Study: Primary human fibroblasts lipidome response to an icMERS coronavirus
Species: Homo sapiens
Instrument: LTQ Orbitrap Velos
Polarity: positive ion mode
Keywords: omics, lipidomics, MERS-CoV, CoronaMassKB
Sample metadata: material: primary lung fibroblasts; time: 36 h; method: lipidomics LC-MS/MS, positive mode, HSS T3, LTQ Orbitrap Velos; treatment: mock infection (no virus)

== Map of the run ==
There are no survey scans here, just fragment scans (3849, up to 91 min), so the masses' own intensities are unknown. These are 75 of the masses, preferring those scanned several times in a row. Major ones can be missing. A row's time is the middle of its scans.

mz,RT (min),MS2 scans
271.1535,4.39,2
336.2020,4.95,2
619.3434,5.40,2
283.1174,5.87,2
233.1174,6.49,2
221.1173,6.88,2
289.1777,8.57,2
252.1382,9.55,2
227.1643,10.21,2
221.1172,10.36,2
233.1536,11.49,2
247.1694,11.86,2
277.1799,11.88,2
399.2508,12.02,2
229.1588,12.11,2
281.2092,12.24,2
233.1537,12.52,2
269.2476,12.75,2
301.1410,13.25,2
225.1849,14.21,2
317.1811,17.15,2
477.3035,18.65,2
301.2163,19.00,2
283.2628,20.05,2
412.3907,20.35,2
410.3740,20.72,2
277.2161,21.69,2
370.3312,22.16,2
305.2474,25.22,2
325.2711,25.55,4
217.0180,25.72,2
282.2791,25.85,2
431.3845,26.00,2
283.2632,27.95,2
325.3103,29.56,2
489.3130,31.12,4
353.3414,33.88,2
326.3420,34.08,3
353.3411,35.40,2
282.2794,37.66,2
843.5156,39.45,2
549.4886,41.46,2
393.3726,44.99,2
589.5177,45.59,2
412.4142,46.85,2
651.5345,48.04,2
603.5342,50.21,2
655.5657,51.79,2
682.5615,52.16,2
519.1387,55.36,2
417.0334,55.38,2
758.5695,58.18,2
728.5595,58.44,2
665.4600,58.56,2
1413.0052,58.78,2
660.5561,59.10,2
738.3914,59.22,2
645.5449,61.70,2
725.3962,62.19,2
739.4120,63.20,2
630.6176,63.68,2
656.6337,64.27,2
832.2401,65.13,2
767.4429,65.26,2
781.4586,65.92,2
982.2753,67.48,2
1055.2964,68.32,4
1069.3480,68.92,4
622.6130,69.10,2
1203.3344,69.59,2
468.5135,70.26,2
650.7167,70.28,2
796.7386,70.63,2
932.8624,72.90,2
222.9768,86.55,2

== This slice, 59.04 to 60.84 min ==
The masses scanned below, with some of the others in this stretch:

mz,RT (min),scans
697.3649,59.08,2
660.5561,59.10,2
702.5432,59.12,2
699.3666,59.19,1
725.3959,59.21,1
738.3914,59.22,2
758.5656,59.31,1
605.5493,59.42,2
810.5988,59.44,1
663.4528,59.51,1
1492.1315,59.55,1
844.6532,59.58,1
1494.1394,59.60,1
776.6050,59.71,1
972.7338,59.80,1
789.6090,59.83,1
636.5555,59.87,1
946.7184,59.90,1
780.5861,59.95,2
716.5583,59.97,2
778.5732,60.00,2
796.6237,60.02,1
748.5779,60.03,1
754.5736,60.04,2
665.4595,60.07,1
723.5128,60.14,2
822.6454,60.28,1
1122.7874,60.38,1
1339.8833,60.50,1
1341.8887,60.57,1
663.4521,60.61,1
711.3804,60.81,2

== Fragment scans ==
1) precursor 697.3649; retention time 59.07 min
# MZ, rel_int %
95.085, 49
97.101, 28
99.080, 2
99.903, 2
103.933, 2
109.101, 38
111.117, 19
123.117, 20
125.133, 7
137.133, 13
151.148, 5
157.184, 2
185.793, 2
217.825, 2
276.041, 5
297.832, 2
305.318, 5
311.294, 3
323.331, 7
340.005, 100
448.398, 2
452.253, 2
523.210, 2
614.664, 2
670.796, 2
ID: Fragments with one fitting formula: 151.148 C11H19+, 137.133 C10H17+, 125.133 C9H17+, 123.117 C9H15+, 111.117 C8H15+, 109.101 C8H13+, 97.101 C7H13+, 95.085 C7H11+.

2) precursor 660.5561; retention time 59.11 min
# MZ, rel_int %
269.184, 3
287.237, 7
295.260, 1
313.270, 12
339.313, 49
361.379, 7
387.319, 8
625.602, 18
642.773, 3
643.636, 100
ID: The ion is C41H74NO5+. This scan alone may not settle the call. Much of the strong signal is not assigned to this ion.

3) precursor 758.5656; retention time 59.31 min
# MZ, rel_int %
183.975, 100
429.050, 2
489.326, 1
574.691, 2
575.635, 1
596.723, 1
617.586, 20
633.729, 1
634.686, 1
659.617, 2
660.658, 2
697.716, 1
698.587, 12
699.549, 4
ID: Best ion formula, uncertain: C42H81NO8P+. This scan alone may not settle the call. Much of the strong signal is not assigned to this ion.

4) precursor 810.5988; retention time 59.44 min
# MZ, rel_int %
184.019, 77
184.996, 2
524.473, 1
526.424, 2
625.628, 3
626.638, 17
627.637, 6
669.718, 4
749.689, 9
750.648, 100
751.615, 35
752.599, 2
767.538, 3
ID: Best ion formula, uncertain: C46H85NO8P+. This scan alone may not settle the call. Much of the strong signal is not assigned to this ion.

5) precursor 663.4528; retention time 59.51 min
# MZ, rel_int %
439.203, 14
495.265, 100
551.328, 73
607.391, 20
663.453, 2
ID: [M+H]+ of C42H63O4P, probably Tris(2,4-di-tert-butylphenyl)phosphate, CC(C)(C)c1ccc(OP(=O)(Oc2ccc(C(C)(C)C)cc2C(C)(C)C)Oc2ccc(C(C)(C)C)cc2C(C)(C)C)c(C(C)(C)C)c1. Class: Organic phosphoric acids and derivatives.
Peak formulas, by exact mass:
  439.203 C26H32O4P+
  495.265 C30H40O4P+ loss of C12H24
  551.328 C34H48O4P+ loss of C8H16
  607.391 C38H56O4P+ loss of C4H8
  663.453 C42H64O4P+ precursor
Possible structures for C42H63O4P [M+H]+ (probability):
  Tris(2,4-di-tert-butylphenyl)phosphate, CC(C)(C)c1ccc(OP(=O)(Oc2ccc(C(C)(C)C)cc2C(C)(C)C)Oc2ccc(C(C)(C)C)cc2C(C)(C)C)c(C(C)(C)C)c1 0.80
  tris(3,5-ditert-butylphenyl) phosphate, CC(C)(C)c1cc(OP(=O)(Oc2cc(C(C)(C)C)cc(C(C)(C)C)c2)Oc2cc(C(C)(C)C)cc(C(C)(C)C)c2)cc(C(C)(C)C)c1 0.04
  other 0.16

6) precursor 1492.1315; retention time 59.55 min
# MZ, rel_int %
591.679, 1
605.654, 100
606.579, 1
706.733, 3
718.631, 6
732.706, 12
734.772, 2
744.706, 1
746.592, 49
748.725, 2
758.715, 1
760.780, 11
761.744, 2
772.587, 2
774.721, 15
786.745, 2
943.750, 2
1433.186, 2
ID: Best ion formula, uncertain: C82H161N2O16P2+. This ion alone may not settle the call. Much of the strong signal is not assigned to this ion.

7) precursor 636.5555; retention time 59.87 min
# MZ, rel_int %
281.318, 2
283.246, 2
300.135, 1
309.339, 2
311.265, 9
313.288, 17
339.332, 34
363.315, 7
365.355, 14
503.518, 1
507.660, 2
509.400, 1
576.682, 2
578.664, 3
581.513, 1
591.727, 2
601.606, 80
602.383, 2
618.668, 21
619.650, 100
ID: Best ion formula, uncertain: C39H74NO5+. Much of the strong signal is not assigned to this ion.

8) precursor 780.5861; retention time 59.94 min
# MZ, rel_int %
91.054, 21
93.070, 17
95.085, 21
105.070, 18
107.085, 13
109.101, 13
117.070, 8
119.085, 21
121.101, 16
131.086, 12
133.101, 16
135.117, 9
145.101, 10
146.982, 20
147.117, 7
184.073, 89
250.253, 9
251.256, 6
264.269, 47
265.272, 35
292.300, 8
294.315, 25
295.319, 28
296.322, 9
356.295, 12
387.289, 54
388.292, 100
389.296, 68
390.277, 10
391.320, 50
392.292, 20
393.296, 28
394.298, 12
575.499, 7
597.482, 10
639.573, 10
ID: Fragments with one fitting formula: 147.117 C11H15+, 145.101 C11H13+, 135.117 C10H15+, 133.101 C10H13+, 131.086 C10H11+, 121.101 C9H13+, 119.085 C9H11+, 117.070 C9H9+, 109.101 C8H13+, 107.085 C8H11+, 105.070 C8H9+, 95.085 C7H11+, 93.070 C7H9+, 91.054 C7H7+. Often a marker: 91.054 (benzyl or tropylium); isomers are possible.

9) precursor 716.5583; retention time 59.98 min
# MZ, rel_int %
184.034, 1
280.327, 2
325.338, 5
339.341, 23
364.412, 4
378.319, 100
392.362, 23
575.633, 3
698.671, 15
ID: The ion is C40H79NO7P+. This scan alone may not settle the call.

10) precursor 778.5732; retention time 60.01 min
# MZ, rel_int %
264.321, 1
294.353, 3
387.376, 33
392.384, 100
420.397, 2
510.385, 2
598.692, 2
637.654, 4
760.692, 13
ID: The ion is C45H81NO7P+. This scan alone may not settle the call. Much of the strong signal is not assigned to this ion.

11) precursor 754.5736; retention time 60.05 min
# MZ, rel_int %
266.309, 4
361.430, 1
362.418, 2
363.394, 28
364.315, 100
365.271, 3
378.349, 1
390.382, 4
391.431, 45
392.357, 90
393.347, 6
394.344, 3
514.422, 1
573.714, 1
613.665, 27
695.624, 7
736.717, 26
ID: The ion is C43H81NO7P+. This scan alone may not settle the call.

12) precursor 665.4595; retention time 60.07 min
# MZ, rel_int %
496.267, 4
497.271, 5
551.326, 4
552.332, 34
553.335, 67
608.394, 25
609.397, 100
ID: Best ion formula, uncertain: C42H64O4P+. The selected precursor is its M+2 isotope peak.

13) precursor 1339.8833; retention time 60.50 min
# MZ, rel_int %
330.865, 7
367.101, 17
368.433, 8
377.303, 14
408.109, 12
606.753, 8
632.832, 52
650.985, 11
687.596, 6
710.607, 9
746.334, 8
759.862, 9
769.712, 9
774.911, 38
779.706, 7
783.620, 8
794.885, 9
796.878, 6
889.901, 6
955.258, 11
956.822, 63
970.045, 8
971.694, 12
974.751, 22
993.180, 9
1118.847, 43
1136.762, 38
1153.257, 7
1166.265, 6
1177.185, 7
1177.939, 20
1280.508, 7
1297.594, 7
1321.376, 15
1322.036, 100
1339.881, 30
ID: Best ion formula, uncertain: C68H127N2O23+. This ion alone may not settle the call.

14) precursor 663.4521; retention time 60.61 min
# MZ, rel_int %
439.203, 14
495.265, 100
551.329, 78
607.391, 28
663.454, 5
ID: [M+H]+ of C42H63O4P, probably Tris(2,4-di-tert-butylphenyl)phosphate, CC(C)(C)c1ccc(OP(=O)(Oc2ccc(C(C)(C)C)cc2C(C)(C)C)Oc2ccc(C(C)(C)C)cc2C(C)(C)C)c(C(C)(C)C)c1. Class: Organic phosphoric acids and derivatives.
Peak formulas, by exact mass:
  439.203 C26H32O4P+
  495.265 C30H40O4P+ loss of C12H24
  551.329 C34H48O4P+ loss of C8H16
  607.391 C38H56O4P+ loss of C4H8
  663.454 C42H64O4P+ precursor
Possible structures for C42H63O4P [M+H]+ (probability):
  Tris(2,4-di-tert-butylphenyl)phosphate, CC(C)(C)c1ccc(OP(=O)(Oc2ccc(C(C)(C)C)cc2C(C)(C)C)Oc2ccc(C(C)(C)C)cc2C(C)(C)C)c(C(C)(C)C)c1 0.80
  tris(3,5-ditert-butylphenyl) phosphate, CC(C)(C)c1cc(OP(=O)(Oc2cc(C(C)(C)C)cc(C(C)(C)C)c2)Oc2cc(C(C)(C)C)cc(C(C)(C)C)c2)cc(C(C)(C)C)c1 0.04
  other 0.16

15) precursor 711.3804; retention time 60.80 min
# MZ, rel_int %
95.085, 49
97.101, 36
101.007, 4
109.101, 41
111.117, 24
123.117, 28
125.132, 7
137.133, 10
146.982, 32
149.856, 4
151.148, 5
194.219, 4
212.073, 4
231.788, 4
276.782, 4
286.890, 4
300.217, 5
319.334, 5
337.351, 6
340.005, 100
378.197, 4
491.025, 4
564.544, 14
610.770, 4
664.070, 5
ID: Fragments with one fitting formula: 137.133 C10H17+, 125.132 C9H17+, 123.117 C9H15+, 111.117 C8H15+, 109.101 C8H13+, 97.101 C7H13+, 95.085 C7H11+.

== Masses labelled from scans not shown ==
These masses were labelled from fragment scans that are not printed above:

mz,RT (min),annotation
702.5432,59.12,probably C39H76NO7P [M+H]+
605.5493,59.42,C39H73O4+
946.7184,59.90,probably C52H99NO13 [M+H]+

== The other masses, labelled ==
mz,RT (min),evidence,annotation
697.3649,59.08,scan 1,not assigned
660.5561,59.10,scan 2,probably C41H74NO5+ (the spectrum may be mixed)
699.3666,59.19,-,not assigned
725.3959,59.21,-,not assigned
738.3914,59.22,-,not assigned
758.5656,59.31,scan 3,tentatively C42H81NO8P+ (the spectrum may be mixed)
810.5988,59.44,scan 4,tentatively C46H85NO8P+ (the spectrum may be mixed)
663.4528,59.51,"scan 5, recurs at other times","likely Tris(2,4-di-tert-butylphenyl)phosphate, C42H63O4P [M+H]+, usually a lab contaminant (perhaps background, or a peak's tail)"
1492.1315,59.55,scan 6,tentatively C82H161N2O16P2+ (the spectrum may be mixed)
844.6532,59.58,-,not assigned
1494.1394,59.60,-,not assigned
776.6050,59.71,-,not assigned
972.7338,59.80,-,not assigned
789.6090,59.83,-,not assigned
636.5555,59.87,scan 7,tentatively C39H74NO5+ (the spectrum may be mixed)
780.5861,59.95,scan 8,not assigned
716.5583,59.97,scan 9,probably C40H79NO7P+
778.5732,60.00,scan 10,probably C45H81NO7P+ (the spectrum may be mixed)
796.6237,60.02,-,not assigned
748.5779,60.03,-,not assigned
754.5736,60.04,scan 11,probably C43H81NO7P+
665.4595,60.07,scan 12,perhaps an isotope peak of C42H64O4P+
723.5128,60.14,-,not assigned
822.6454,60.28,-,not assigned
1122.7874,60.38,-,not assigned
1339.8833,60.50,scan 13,tentatively C68H127N2O23+
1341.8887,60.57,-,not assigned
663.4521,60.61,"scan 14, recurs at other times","likely Tris(2,4-di-tert-butylphenyl)phosphate, C42H63O4P [M+H]+, usually a lab contaminant (perhaps background, or a peak's tail)"
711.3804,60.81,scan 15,not assigned